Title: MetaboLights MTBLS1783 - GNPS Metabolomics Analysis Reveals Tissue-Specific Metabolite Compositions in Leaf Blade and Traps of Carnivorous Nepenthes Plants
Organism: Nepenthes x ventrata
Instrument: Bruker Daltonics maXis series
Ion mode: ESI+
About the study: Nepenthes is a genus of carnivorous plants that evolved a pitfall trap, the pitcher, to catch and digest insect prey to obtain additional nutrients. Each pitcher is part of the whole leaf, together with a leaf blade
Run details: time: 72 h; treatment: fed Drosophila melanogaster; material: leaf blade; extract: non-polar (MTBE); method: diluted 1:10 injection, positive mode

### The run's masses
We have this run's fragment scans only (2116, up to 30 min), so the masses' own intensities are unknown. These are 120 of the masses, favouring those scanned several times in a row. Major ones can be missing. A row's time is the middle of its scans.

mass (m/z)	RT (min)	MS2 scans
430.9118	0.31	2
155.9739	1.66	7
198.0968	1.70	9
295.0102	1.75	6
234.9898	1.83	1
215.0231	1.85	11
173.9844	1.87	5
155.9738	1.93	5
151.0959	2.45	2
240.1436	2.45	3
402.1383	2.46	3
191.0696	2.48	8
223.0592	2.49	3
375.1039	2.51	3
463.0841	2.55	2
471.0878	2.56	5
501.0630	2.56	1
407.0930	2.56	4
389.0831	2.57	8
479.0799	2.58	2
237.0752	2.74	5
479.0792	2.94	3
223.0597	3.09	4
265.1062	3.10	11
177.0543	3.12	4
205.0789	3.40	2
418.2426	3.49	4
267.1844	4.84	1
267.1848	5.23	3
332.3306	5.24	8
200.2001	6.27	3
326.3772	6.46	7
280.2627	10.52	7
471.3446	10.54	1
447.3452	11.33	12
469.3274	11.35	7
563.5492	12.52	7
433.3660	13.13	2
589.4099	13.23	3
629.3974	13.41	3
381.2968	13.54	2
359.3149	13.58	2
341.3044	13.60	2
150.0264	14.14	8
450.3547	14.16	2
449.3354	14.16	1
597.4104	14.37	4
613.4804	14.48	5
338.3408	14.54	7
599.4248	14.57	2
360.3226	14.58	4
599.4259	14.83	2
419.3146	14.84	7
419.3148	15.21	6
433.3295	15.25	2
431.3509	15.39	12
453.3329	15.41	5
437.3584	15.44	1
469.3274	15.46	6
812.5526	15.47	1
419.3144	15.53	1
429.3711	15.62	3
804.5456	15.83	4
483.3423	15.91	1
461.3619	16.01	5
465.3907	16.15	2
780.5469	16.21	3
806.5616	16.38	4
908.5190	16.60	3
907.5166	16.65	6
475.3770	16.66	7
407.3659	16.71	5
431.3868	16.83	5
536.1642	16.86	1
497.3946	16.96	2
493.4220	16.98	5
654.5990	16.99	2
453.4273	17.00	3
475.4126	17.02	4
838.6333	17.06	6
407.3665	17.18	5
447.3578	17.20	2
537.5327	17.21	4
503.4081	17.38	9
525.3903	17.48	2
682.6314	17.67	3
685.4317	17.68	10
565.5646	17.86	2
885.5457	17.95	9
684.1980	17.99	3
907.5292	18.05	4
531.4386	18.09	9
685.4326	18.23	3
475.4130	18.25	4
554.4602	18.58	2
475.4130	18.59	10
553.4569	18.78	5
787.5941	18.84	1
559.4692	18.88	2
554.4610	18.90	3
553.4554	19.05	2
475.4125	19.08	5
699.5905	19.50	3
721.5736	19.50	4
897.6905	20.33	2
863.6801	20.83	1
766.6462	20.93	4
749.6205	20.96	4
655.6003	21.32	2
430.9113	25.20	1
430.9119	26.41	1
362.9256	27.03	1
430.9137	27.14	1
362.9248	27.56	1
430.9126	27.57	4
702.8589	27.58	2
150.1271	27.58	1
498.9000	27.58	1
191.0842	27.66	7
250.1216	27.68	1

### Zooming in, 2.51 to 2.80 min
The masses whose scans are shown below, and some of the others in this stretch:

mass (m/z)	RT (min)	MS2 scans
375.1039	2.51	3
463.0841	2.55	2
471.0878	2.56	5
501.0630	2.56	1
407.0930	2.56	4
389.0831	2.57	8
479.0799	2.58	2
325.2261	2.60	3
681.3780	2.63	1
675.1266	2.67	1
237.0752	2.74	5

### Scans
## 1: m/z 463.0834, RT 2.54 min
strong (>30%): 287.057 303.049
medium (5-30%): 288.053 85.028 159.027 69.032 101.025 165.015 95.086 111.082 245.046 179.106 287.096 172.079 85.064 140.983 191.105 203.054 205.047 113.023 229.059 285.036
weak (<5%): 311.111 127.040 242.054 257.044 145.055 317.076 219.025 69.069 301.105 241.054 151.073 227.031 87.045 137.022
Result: Ion formula C21H19O12+; adduct and structure open. A better scan would help confirm this.

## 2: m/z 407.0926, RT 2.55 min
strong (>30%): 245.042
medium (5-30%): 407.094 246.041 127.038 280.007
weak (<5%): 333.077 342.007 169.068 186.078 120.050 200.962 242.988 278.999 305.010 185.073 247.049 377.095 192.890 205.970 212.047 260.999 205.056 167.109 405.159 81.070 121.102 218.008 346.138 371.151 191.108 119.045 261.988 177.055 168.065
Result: Ion C17H20NaO10+, likely [M+Na]+ of C17H20O10; structure open. A better scan would help confirm this.
Annotated peaks:
  127.038 = C6H7O3+
  245.042 = C11H10NaO5+
  407.094 = precursor
Possible structures for C17H20O10 [M+Na]+ (probability):
  0.12 Calycanthoside, COc1cc2ccc(=O)oc2c(OC)c1OC1OC(CO)C(O)C(O)C1O
  0.88 none of these

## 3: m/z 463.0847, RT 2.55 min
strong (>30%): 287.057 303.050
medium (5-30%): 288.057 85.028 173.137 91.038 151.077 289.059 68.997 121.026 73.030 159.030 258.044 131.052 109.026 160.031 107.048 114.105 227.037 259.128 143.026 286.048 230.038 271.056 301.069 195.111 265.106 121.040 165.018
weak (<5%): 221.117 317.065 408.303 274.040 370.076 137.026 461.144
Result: Ion formula C21H19O12+; adduct and structure open.
Annotated peaks:
  68.997 = C3HO2+
  85.028 = C4H5O2+
  91.038 = C3H7O3+
  107.048 = C7H7O+
  165.018 = C8H5O4+
  287.057 = C15H11O6+
  301.069 = C16H13O6+
  303.050 = C15H11O7+
  317.065 = C16H13O7+

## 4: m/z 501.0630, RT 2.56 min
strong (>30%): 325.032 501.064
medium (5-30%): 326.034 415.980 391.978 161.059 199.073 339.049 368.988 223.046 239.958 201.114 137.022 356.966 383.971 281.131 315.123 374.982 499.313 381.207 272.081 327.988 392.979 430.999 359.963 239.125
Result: Best ion formula, uncertain: C21H18NaO13+. A better scan would help confirm this.
Annotated peaks:
  161.059 = C10H9O2+
  199.073 = C11H12NaO2+
  223.046 = C7H11O8+
  325.032 = C15H10NaO7+
  501.064 = precursor

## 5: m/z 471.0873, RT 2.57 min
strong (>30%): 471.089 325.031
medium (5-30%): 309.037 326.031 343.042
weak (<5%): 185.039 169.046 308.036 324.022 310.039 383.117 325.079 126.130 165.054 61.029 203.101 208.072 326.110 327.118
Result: C21H20O11, [M+Na]+: quercitrin or an isomer (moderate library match). CC1OC(Oc2c(-c3ccc(O)c(O)c3)oc3cc(O)cc(O)c3c2=O)C(O)C(O)C1O.
Annotated peaks:
  169.046 = C6H10NaO4+
  309.037 = C15H10NaO6+
  325.031 = C15H10NaO7+
  471.089 = precursor

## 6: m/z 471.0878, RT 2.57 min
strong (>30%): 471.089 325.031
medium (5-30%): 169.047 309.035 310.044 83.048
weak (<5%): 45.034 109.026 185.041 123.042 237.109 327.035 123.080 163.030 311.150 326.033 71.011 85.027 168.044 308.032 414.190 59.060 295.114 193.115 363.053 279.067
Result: Likely quercitrin, CC1OC(Oc2c(-c3ccc(O)c(O)c3)oc3cc(O)cc(O)c3c2=O)C(O)C(O)C1O or a close isomer (C21H20O11, [M+Na]+).
Annotated peaks:
  45.034 = C2H5O+
  83.048 = C5H7O+
  85.027 = C4H5O2+
  109.026 = C4H6NaO2+
  123.042 = C5H8NaO2+
  123.080 = C8H11O+
  169.047 = C6H10NaO4+
  185.041 = C6H10NaO5+
  309.035 = C15H10NaO6+
  310.044 = C15H11NaO6+•
  325.031 = C15H10NaO7+
  471.089 = precursor
Possible structures for C21H20O11 [M+Na]+ (probability):
  0.27 quercitrin, CC1OC(Oc2c(-c3ccc(O)c(O)c3)oc3cc(O)cc(O)c3c2=O)C(O)C(O)C1O
  0.05 quercetin 3-O-rhamnofuranoside, CC(O)C1OC(Oc2c(-c3ccc(O)c(O)c3)oc3cc(O)cc(O)c3c2=O)C(O)C1O
  0.03 O=c1cc(-c2ccc(O)c(O)c2)c2c(OOC3OCC(CO)C(O)C3O)cc(O)cc2o1 (in silico)
  0.65 none of these

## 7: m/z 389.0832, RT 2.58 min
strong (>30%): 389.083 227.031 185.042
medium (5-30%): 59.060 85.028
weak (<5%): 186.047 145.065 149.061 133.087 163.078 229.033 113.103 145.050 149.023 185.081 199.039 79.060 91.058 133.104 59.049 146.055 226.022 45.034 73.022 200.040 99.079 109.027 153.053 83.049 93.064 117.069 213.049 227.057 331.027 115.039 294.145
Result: Ion C17H18NaO9+, likely [M+Na]+ of C17H18O9; structure open.
Annotated peaks:
  59.049 = C3H7O+
  85.028 = C4H5O2+
  145.050 = C6H9O4+
  145.065 = C10H9O+
  149.023 = C8H5O3+
  185.042 = C6H10NaO5+
  185.081 = C9H13O4+
  199.039 = C12H7O3+
  227.031 = C11H8NaO4+
  389.083 = precursor
Possible structures for C17H18O9 [M+Na]+ (probability):
  0.18 Psoralenoside, O=C(O)C=Cc1cc2ccoc2cc1OC1OC(CO)C(O)C(O)C1O
  0.05 CC1=C(O)C(=O)c2c(OC3OC(CO)C(O)C(O)C3O)cccc2C1=O
  0.77 none of these

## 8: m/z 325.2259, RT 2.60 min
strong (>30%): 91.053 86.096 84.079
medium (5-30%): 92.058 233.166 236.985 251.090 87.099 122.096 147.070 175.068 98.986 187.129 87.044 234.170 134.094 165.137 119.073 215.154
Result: Ion formula C21H29N2O+; adduct and structure open. A better scan would help confirm this.
Annotated peaks:
  86.096 = C5H12N+
  91.053 = C7H7+
  122.096 = C8H12N+
  215.154 = C14H19N2+

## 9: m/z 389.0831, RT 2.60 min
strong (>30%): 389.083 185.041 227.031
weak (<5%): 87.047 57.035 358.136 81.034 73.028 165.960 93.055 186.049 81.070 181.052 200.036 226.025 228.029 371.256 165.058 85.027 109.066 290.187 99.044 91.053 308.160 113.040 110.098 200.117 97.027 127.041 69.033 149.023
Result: Ion C17H18NaO9+, likely [M+Na]+ of C17H18O9; structure open.
Annotated peaks:
  73.028 = C3H5O2+
  81.034 = C5H5O+
  81.070 = C6H9+
  85.027 = C4H5O2+
  93.055 = C3H9O3+
  99.044 = C5H7O2+
  109.066 = C7H9O+
  185.041 = C6H10NaO5+
  227.031 = C11H8NaO4+
  389.083 = precursor
Possible structures for C17H18O9 [M+Na]+ (probability):
  0.18 Psoralenoside, O=C(O)C=Cc1cc2ccoc2cc1OC1OC(CO)C(O)C(O)C1O
  0.05 CC1=C(O)C(=O)c2c(OC3OC(CO)C(O)C(O)C3O)cccc2C1=O
  0.77 none of these

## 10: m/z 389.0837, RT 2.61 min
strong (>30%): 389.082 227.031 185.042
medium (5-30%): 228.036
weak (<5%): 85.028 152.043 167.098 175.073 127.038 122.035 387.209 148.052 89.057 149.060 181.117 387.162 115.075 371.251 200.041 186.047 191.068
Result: Ion C17H18NaO9+, likely [M+Na]+ of C17H18O9; structure open.
Annotated peaks:
  85.028 = C4H5O2+
  115.075 = C6H11O2+
  127.038 = C6H7O3+
  149.060 = C9H9O2+
  175.073 = C9H12NaO2+
  185.042 = C6H10NaO5+
  227.031 = C11H8NaO4+
  389.082 = precursor
Possible structures for C17H18O9 [M+Na]+ (probability):
  0.18 Psoralenoside, O=C(O)C=Cc1cc2ccoc2cc1OC1OC(CO)C(O)C(O)C1O
  0.05 CC1=C(O)C(=O)c2c(OC3OC(CO)C(O)C(O)C3O)cccc2C1=O
  0.77 none of these

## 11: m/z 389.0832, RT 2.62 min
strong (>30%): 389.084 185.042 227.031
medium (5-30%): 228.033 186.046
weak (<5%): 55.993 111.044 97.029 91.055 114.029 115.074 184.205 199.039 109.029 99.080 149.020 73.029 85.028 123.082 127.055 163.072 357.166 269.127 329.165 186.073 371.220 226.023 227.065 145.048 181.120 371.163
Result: Ion C17H18NaO9+, likely [M+Na]+ of C17H18O9; structure open.
Annotated peaks:
  91.055 = C7H7+
  97.029 = C5H5O2+
  111.044 = C6H7O2+
  115.074 = C6H11O2+
  185.042 = C6H10NaO5+
  199.039 = C12H7O3+
  227.031 = C11H8NaO4+
  389.084 = precursor
Possible structures for C17H18O9 [M+Na]+ (probability):
  0.18 Psoralenoside, O=C(O)C=Cc1cc2ccoc2cc1OC1OC(CO)C(O)C(O)C1O
  0.05 CC1=C(O)C(=O)c2c(OC3OC(CO)C(O)C(O)C3O)cccc2C1=O
  0.77 none of these

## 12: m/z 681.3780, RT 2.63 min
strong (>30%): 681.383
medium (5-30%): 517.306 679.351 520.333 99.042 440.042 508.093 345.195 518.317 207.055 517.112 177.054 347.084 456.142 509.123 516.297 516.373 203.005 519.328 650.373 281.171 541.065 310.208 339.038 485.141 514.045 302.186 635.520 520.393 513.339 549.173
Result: Best ion formula, uncertain: C34H58NaO12+. A better scan would help confirm this.

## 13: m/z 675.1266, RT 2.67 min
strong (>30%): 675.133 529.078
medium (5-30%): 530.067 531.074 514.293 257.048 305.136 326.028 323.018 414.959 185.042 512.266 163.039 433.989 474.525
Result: Tentative formulas, best first: C32H28NaO15+ 0.17.

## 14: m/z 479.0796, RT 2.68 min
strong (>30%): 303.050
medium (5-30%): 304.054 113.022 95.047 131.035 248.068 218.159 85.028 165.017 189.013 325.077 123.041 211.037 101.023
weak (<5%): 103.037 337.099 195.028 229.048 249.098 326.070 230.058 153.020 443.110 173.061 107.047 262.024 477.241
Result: Formula C21H18O13, ion [M+H]+. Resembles Quercetin-3-O-glucuronide (O=C(O)C1OC(Oc2c(-c3ccc(O)c(O)c3)oc3cc(O)cc(O)c3c2=O)C(O)C(O)C1O) but not peak for peak; possibly an isomer.
Annotated peaks:
  85.028 = C4H5O2+
  113.022 = C5H5O3+
  131.035 = C5H7O4+
  165.017 = C8H5O4+
  229.048 = C13H9O4+
  303.050 = C15H11O7+

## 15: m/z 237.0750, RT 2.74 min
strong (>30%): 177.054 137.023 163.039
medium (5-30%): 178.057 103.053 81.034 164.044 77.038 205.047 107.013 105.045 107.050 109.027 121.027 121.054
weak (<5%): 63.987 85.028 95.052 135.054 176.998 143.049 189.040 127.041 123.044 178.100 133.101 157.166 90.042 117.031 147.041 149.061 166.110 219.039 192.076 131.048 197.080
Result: Ion C12H13O5+, likely [M+H]+ of C12H12O5; structure open.
Annotated peaks:
  77.038 = C6H5+
  81.034 = C5H5O+
  103.053 = C8H7+
  107.050 = C7H7O+
  109.027 = C6H5O2+
  137.023 = C7H5O3+
  163.039 = C9H7O3+ (loss of C3H6O2)
  177.054 = C10H9O3+ (loss of C2H4O2)

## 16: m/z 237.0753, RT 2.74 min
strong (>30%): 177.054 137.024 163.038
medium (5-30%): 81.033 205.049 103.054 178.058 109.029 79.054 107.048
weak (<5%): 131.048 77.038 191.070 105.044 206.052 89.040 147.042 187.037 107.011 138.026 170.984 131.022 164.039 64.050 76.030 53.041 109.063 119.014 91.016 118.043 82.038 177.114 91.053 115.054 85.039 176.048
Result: Ion C12H13O5+, likely [M+H]+ of C12H12O5; structure open.
Annotated peaks:
  77.038 = C6H5+
  79.054 = C6H7+
  81.033 = C5H5O+
  103.054 = C8H7+
  107.048 = C7H7O+
  109.029 = C6H5O2+
  131.048 = C9H7O+
  137.024 = C7H5O3+
  163.038 = C9H7O3+ (loss of C3H6O2)
  177.054 = C10H9O3+ (loss of C2H4O2)
  191.070 = C11H11O3+ (loss of CH2O2)
  205.049 = C11H9O4+ (loss of CH4O)

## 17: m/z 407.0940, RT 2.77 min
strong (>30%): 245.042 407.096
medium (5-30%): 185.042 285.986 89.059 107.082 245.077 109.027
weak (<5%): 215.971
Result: Best ion formula, uncertain: C17H20NaO10+. This ion alone may not settle the call.
Annotated peaks:
  89.059 = C4H9O2+
  109.027 = C6H5O2+
  185.042 = C6H10NaO5+
  245.042 = C11H10NaO5+
  245.077 = C12H14NaO4+
  407.096 = precursor

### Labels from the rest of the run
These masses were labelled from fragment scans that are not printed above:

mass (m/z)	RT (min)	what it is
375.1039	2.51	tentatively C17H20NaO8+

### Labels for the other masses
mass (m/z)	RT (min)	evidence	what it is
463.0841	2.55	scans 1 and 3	probably C21H19O12+
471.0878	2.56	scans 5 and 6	likely quercitrin or an isomer, C21H20O11 [M+Na]+
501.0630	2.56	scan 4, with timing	probably [M+Na]+ of the molecule that gives 479.0799 (tentatively Quercetin-3-O-glucuronide or an isomer)
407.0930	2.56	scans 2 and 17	probably C17H20O10 [M+Na]+
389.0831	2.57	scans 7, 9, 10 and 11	probably C17H18O9 [M+Na]+
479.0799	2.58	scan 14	tentatively Quercetin-3-O-glucuronide or an isomer, C21H18O13 [M+H]+
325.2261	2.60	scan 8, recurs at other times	probably C21H29N2O+ (perhaps background, or a peak's tail)
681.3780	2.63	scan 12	tentatively C34H58NaO12+
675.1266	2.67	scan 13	unlabelled
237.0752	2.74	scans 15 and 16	probably C12H12O5 [M+H]+

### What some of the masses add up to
- At 2.58 min, 2 masses probably come from one molecule, tentatively Quercetin-3-O-glucuronide or an isomer (C21H18O13): 479.0799 [M+H]+ and 501.0630 [M+Na]+.